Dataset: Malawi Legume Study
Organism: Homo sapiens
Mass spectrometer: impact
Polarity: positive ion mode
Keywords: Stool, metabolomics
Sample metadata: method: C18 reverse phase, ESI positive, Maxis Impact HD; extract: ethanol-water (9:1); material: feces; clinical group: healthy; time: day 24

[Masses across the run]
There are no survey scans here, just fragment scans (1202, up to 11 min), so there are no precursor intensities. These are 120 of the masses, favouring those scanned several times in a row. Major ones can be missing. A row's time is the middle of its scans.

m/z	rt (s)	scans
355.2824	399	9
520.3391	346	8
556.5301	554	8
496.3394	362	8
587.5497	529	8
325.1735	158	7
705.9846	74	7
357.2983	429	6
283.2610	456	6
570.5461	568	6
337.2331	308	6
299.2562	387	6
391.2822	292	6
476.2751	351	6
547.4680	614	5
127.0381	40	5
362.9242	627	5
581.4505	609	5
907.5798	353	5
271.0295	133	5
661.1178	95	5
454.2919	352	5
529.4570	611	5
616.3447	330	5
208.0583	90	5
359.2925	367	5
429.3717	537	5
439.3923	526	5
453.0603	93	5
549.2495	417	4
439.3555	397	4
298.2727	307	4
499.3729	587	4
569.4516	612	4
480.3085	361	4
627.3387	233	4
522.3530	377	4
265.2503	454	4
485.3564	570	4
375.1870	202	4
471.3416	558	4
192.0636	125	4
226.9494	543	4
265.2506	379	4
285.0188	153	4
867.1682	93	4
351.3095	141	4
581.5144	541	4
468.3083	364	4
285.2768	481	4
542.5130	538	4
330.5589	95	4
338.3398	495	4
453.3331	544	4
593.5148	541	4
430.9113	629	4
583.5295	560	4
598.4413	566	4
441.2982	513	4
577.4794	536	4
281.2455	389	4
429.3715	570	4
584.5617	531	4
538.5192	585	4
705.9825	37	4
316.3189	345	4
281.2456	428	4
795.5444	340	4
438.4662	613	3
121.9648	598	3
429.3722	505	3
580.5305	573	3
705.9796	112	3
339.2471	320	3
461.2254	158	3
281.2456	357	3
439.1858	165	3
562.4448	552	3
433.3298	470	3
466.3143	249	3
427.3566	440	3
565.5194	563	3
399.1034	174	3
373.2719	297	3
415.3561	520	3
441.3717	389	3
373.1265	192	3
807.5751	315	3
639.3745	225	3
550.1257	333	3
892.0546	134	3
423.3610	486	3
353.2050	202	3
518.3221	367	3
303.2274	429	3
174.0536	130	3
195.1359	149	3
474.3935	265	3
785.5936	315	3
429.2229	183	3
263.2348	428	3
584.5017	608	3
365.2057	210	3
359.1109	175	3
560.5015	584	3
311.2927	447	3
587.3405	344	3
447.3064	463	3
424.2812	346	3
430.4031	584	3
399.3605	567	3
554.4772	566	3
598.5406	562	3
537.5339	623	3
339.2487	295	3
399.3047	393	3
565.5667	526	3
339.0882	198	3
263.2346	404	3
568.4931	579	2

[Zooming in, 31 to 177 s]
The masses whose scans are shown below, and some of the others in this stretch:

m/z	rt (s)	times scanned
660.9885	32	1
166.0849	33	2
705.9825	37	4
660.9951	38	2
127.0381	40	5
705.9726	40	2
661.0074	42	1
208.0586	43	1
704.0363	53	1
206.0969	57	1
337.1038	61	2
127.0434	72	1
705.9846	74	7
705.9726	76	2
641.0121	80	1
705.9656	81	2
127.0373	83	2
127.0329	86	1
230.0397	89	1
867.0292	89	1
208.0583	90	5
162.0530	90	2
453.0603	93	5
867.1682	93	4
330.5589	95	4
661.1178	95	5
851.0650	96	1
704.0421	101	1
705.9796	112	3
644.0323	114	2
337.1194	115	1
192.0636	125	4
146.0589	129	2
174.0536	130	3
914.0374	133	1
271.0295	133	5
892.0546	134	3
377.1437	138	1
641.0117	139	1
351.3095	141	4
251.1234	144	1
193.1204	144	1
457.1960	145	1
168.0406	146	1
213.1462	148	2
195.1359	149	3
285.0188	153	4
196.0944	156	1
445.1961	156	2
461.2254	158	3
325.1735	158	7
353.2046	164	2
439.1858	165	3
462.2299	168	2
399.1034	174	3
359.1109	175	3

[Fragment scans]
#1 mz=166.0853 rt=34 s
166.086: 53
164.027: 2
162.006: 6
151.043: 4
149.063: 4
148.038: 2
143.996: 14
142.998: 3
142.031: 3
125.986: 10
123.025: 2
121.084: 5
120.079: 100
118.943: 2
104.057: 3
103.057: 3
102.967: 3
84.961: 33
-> Likely Phenylalanine, NC(Cc1ccccc1)C(=O)O (C9H11NO2, [M+H]+). A better scan would help confirm this. Estimated probability 0.83.
Candidates for C9H11NO2 [M+H]+, with the chance of each: Phenylalanine, NC(Cc1ccccc1)C(=O)O (83%); none of these (17%)
Peak formulas, by exact mass: 166.086 C9H12NO2+ precursor; 120.079 C8H10N+ phenylalanine immonium

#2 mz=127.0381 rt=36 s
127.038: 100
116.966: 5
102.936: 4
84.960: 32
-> Composition C6H7O3+; not identified further. A better scan would help confirm this.

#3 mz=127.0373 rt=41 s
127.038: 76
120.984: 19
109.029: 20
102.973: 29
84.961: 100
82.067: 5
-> Best ion formula, uncertain: C6H7O3+. Some main peaks are unassigned, so the spectrum may be mixed.

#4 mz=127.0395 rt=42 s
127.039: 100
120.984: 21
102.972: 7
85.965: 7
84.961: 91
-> Likely inorganic or metal-containing ion. Estimated probability 0.80.

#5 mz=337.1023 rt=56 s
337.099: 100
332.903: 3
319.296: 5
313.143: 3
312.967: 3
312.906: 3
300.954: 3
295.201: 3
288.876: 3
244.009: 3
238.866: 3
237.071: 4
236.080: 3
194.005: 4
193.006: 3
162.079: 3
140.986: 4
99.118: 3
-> Composition C18H18NaO5+; not identified further. Another ion of the same compound would help confirm this.

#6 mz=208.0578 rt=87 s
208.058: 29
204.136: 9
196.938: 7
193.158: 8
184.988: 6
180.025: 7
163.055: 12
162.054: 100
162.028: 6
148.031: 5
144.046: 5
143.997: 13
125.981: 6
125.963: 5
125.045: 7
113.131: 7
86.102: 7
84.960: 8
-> Likely formula C10H9NO4 ([M+H]+, ion C10H10NO4+). A better scan would help confirm this. Estimated probability 0.91.
Candidates for C10H9NO4 [M+H]+, with the chance of each: 2-(6-hydroxy-2-oxo-1,3-dihydroindol-3-yl)acetic acid, O=C(O)CC1C(=O)Nc2cc(O)ccc21 (7%); 2-(7-hydroxy-2-oxo-1,3-dihydroindol-3-yl)acetic acid, O=C(O)CC1C(=O)Nc2c(O)cccc21 (6%); 2-(5-hydroxy-2-oxo-1,3-dihydroindol-3-yl)acetic acid, O=C(O)CC1C(=O)Nc2ccc(O)cc21 (in silico) (4%); none of these (83%)
Peak formulas, by exact mass: 208.058 C10H10NO4+ precursor; 162.054 C9H8NO2+ (loss of CH2O2); 144.046 C9H6NO+ (loss of CH2O2 + H2O); 125.981 C4NO4+ (loss of C6H10)

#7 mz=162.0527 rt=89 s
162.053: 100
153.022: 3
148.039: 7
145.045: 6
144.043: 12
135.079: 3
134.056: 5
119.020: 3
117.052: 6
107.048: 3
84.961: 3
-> Best ion formula, uncertain: C9H8NO2+. May be an in-source fragment.

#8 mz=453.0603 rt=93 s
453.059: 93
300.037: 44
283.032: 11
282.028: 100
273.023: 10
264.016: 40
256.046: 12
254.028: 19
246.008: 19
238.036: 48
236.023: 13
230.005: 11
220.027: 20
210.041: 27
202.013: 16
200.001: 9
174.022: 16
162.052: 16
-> Tentative formulas, best first: C15H21N2O10S2+, score 0.09. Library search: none.

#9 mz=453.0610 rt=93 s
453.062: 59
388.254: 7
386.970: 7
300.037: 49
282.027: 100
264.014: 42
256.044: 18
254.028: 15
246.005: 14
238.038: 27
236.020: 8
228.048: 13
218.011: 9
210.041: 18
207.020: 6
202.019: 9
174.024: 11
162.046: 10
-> Tentative formulas, best first: C13H18N4O12P+, score 0.12. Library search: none.

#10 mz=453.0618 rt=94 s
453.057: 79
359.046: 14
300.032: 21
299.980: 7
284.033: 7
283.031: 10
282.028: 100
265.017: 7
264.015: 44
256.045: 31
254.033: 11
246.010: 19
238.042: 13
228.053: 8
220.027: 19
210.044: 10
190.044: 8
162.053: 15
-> Tentative formulas, best first: C13H18N4O12P+, score 0.24. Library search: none.

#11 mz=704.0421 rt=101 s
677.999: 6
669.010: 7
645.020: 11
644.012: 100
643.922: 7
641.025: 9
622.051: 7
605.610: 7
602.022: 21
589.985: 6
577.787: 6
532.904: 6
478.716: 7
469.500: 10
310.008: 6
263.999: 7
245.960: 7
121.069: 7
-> Formula C18H20F3N3O23 ([M+H]+), rings plus double bonds: 9. No structure assigned.
Peak formulas, by exact mass: 669.010 C18H16F3N2O22+ (loss of H2O + NH3)

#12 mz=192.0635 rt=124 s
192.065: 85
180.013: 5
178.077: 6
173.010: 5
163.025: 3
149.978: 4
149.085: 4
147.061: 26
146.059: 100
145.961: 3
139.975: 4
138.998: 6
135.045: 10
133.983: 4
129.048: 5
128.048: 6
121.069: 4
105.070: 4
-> Tentatively 5-hydroxyindole-3-acetic acid, O=C(O)Cc1c[nH]c2ccc(O)cc12 (C10H9NO3, [M+H]+). A better scan would help confirm this. Estimated probability 0.59.
Candidates for C10H9NO3 [M+H]+, with the chance of each: 5-hydroxyindole-3-acetic acid, O=C(O)Cc1c[nH]c2ccc(O)cc12 (59%); none of these (41%)
Peak formulas, by exact mass: 192.065 C10H10NO3+ precursor; 146.059 C9H8NO+ (loss of CH2O2); 135.045 C8H7O2+ (loss of C2H3NO); 128.048 C9H6N+ (loss of CH2O2 + H2O)

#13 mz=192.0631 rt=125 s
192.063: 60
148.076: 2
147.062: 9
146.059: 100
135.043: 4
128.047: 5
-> Tentatively 5-hydroxyindole-3-acetic acid, O=C(O)Cc1c[nH]c2ccc(O)cc12 (C10H9NO3, [M+H]+). Estimated probability 0.62.
Candidates for C10H9NO3 [M+H]+, with the chance of each: 5-hydroxyindole-3-acetic acid, O=C(O)Cc1c[nH]c2ccc(O)cc12 (62%); none of these (38%)
Peak formulas, by exact mass: 192.063 C10H10NO3+ precursor; 146.059 C9H8NO+ (loss of CH2O2)

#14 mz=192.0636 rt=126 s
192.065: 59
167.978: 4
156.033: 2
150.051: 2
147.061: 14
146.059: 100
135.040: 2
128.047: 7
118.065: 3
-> Tentatively 5-hydroxyindole-3-acetic acid, O=C(O)Cc1c[nH]c2ccc(O)cc12 (C10H9NO3, [M+H]+). A better scan would help confirm this. Estimated probability 0.59.
Candidates for C10H9NO3 [M+H]+, with the chance of each: 5-hydroxyindole-3-acetic acid, O=C(O)Cc1c[nH]c2ccc(O)cc12 (59%); none of these (41%)
Peak formulas, by exact mass: 192.065 C10H10NO3+ precursor; 146.059 C9H8NO+ (loss of CH2O2); 128.047 C9H6N+ (loss of CH2O2 + H2O)

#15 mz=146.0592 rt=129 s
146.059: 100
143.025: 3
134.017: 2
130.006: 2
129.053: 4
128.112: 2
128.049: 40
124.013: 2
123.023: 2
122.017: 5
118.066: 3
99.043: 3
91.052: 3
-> Composition C9H8NO+; not identified further. A better scan would help confirm this. Estimated probability 0.97.
Peak formulas, by exact mass: 146.059 C9H8NO+ precursor; 128.049 C9H6N+ (loss of H2O); 118.066 C8H8N+ (loss of CO); 91.052 C7H7+ (loss of C2HNO)

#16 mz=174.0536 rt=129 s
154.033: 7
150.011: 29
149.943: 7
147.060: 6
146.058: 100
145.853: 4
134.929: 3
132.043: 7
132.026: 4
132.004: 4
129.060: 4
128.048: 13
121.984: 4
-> Elutes with scan 12, and together they fit one molecule, C10H9NO3, as [M+H]+ there and [M+H-H2O]+ here. That would make the ion C10H8NO2+.
Candidates, with the chance of each: (2-oxo-2,3-dihydro-1H-indol-3-yl)acetic acid, O=C(O)CC1C(O)=Nc2ccccc21 as [M+H-H2O]+ (8%); N-Phenylmaleimide, O=C1C=CC(=O)N1c1ccccc1 as [M+H]+ (3%); none of these (89%)
Peak formulas, by exact mass: 146.058 C9H8NO+ (loss of CO); 132.043 C8H6NO+ (loss of C2H2O); 128.048 C9H6N+ (loss of CH2O2)

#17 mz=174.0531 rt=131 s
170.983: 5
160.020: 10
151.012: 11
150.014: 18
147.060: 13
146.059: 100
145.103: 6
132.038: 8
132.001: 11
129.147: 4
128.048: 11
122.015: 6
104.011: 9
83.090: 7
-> Appears at about the same time as scan 12, and together they fit one molecule, C10H9NO3, as [M+H]+ there and [M+H-H2O]+ here. That would make the ion C10H8NO2+.
Candidates, with the chance of each: (2-oxo-2,3-dihydro-1H-indol-3-yl)acetic acid, O=C(O)CC1C(O)=Nc2ccccc21 as [M+H-H2O]+ (7%); N-Phenylmaleimide, O=C1C=CC(=O)N1c1ccccc1 as [M+H]+ (3%); none of these (90%)
Peak formulas, by exact mass: 146.059 C9H8NO+ (loss of CO); 128.048 C9H6N+ (loss of CH2O2)

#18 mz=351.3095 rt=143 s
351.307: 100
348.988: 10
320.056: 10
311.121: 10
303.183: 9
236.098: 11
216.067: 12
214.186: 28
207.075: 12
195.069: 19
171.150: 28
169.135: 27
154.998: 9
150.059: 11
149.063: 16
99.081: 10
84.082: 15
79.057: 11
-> Fragments with one fitting formula: 171.150 C9H19N2O+, 84.082 C5H10N+. Commonly read as 84.082 (lysine or pipecolate immonium), though other structures fit. No formula scored well. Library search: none.

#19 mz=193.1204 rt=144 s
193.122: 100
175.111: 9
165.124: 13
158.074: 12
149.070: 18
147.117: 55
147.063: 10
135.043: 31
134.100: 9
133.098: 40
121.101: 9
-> Composition C12H17O2+; not identified further. Estimated probability 0.96.
Candidates, with the chance of each: 2-methyl-8-oxatetracyclo[7.2.1.02,6.06,10]dodecan-7-one, CC12CCCC13C(=O)OC1CC2CC13 as [M+H]+ (9%); 1,2,8-trimethyl-5-oxatetracyclo[4.4.0.02,8.03,7]decan-4-one, CC12CCC3(C)C4C1OC(=O)C4C23C as [M+H]+ (4%); Vibralactone D, CC(C)=CCC12CC(COC1=O)CC2O as [M+H-H2O]+ (4%); 2,6-dimethyl-4-oxatricyclo[5.2.2.02,6]undec-8-en-3-one, CC12COC(=O)C1(C)C1C=CC2CC1 as [M+H]+ (3%); none of these (80%)
Peak formulas, by exact mass: 193.122 C12H17O2+ precursor; 175.111 C12H15O+ (loss of H2O); 147.117 C11H15+ (loss of CH2O2); 135.043 C8H7O2+ (loss of C4H10); 121.101 C9H13+ (loss of C3H4O2)

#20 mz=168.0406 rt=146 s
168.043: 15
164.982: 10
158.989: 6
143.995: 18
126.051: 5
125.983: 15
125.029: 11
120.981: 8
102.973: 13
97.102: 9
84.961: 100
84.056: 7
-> Composition C9H7NNaO+; not identified further. Another ion of the same compound would help confirm this. Some main peaks are unassigned, so the spectrum may be mixed.

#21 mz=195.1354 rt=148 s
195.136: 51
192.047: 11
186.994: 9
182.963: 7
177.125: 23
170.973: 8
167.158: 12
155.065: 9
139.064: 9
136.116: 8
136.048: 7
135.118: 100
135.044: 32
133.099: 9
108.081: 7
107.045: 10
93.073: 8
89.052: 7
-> Composition C12H19O2+; not identified further. A better scan would help confirm this.

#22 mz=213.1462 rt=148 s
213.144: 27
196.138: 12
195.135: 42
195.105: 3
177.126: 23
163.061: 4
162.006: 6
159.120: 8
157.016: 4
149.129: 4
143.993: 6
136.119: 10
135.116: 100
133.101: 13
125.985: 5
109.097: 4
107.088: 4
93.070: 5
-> Likely formula C12H20O3 ([M+H]+, ion C12H21O3+). A better scan would help confirm this. Estimated probability 0.92.
Candidates for C12H20O3 [M+H]+, with the chance of each: cucurbic acid, CCC=CCC1C(O)CCC1CC(=O)O (24%); none of these (76%)
Peak formulas, by exact mass: 195.135 C12H19O2+ (loss of H2O); 177.126 C12H17O+ (loss of 2 H2O); 135.116 C10H15+ (loss of C2H6O3); 133.101 C10H13+; 93.070 C7H9+

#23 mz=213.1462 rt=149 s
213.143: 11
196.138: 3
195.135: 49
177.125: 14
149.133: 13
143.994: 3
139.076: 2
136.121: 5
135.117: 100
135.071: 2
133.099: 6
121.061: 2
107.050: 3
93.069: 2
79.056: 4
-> Likely formula C12H20O3 ([M+H]+, ion C12H21O3+). Estimated probability 0.94.
Candidates for C12H20O3 [M+H]+, with the chance of each: cucurbic acid, CCC=CCC1C(O)CCC1CC(=O)O (49%); CCC=CCC1CCC(O)C1CC(=O)O (4%); CCCCCC12OC(=O)CC1CCC2O (3%); none of these (44%)
Peak formulas, by exact mass: 177.125 C12H17O+ (loss of 2 H2O); 149.133 C11H17+ (loss of CH2O2 + H2O); 135.117 C10H15+ (loss of C2H6O3); 133.099 C10H13+

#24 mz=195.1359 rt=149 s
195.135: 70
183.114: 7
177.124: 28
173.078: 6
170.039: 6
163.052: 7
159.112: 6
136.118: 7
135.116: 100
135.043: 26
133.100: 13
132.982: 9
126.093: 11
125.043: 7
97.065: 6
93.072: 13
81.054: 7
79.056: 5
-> Appears at about the same time as scan 22, and the two masses fit one molecule, C12H20O3, as [M+H]+ there and [M+H-H2O]+ here. The ion is then C12H19O2+.
Candidates for C12H18O2 [M+H]+, with the chance of each: C=C(C)C1CC=C(C)C(OC(C)=O)C1 (8%); Pinocarvyl acetate, trans-, C=C1C(OC(C)=O)CC2CC1C2(C)C (5%); p-Mentha-1(7),5-dien-2-ol acetate, C=C1C=CC(C(C)C)CC1OC(C)=O (3%); none of these (84%)
Peak formulas, by exact mass: 135.116 C10H15+ (loss of C2H4O2); 133.100 C10H13+ (loss of C2H6O2); 97.065 C6H9O+ (loss of C6H10O)

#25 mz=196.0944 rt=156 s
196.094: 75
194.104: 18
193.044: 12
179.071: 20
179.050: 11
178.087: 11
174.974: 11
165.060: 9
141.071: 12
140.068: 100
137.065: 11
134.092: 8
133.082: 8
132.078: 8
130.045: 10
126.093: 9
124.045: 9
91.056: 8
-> Composition C10H14NO3+; not identified further. A better scan would help confirm this. Some main peaks are unassigned, so the spectrum may be mixed.

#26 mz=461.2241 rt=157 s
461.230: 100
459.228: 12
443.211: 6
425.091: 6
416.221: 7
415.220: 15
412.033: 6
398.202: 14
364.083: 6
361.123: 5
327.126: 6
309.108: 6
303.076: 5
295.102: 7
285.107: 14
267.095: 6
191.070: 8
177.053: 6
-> Precursor loses H2O to 443.211, CH2O2 to 415.220. Tentative formulas, best first: C24H33N2O7+, score 0.37. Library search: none.

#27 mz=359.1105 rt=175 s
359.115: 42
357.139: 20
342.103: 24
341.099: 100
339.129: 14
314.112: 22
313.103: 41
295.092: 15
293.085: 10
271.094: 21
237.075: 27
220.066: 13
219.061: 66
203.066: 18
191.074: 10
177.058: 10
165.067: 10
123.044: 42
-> Composition C19H19O7+; not identified further. Estimated probability 0.97.
Peak formulas, by exact mass: 359.115 C19H19O7+ precursor; 341.099 C19H17O6+ (loss of H2O); 313.103 C18H17O5+ (loss of CH2O2); 295.092 C18H15O4+ (loss of CH2O2 + H2O); 271.094 C16H15O4+ (loss of C3H4O3); 237.075 C12H13O5+; 123.044 C7H7O2+

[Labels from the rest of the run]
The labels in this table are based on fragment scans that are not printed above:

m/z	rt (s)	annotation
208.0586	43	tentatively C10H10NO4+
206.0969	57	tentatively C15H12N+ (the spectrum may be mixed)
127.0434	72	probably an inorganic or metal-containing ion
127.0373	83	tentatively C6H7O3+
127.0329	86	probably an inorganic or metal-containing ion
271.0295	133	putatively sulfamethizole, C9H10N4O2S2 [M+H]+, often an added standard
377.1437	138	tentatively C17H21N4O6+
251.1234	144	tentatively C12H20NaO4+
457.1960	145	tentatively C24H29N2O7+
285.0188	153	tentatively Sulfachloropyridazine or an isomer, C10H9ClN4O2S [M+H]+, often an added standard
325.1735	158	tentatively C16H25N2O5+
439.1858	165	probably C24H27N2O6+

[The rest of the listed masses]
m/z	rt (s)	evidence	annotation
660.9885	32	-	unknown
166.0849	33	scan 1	likely Phenylalanine, C9H11NO2 [M+H]+
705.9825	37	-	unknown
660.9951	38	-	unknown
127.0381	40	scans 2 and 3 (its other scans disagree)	probably C6H7O3+
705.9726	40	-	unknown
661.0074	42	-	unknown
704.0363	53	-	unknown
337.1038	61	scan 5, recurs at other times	probably C18H18NaO5+ (perhaps background, or a peak's tail)
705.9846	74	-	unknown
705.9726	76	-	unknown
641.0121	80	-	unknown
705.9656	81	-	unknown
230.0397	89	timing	probably [M+Na]+ of the molecule that gives 208.0583 (C10H9NO4)
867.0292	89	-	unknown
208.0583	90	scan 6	probably C10H9NO4 [M+H]+
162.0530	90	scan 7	tentatively C9H8NO2+
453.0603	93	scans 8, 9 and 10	unknown
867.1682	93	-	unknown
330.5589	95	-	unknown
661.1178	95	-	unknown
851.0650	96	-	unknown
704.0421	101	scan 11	probably C18H20F3N3O23 [M+H]+
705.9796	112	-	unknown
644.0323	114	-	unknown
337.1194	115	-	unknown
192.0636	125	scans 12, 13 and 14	tentatively 5-hydroxyindole-3-acetic acid, C10H9NO3 [M+H]+
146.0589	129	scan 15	probably C9H8NO+
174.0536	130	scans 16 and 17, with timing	probably [M+H-H2O]+ of the molecule that gives 192.0636 (tentatively 5-hydroxyindole-3-acetic acid)
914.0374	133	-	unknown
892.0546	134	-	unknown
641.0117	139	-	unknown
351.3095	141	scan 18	unknown
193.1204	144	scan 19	C12H17O2+
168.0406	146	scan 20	probably C9H7NNaO+ (the spectrum may be mixed)
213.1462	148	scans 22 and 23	probably C12H20O3 [M+H]+
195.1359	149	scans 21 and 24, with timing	probably [M+H-H2O]+ of the molecule that gives 213.1462 (C12H20O3)
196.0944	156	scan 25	probably C10H14NO3+ (the spectrum may be mixed)
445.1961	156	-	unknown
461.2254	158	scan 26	unknown
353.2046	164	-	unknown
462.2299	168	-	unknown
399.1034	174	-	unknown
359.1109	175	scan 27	C19H19O7+

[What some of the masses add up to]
- At 90 s, 2 masses probably come from one molecule, C10H9NO4: 208.0583 [M+H]+ and 230.0397 [M+Na]+.
- At 125 s, 2 masses probably come from one molecule, tentatively 5-hydroxyindole-3-acetic acid (C10H9NO3): 192.0636 [M+H]+ and 174.0536 [M+H-H2O]+.
- At 148 s, 2 masses probably come from one molecule, C12H20O3: 213.1462 [M+H]+ and 195.1359 [M+H-H2O]+.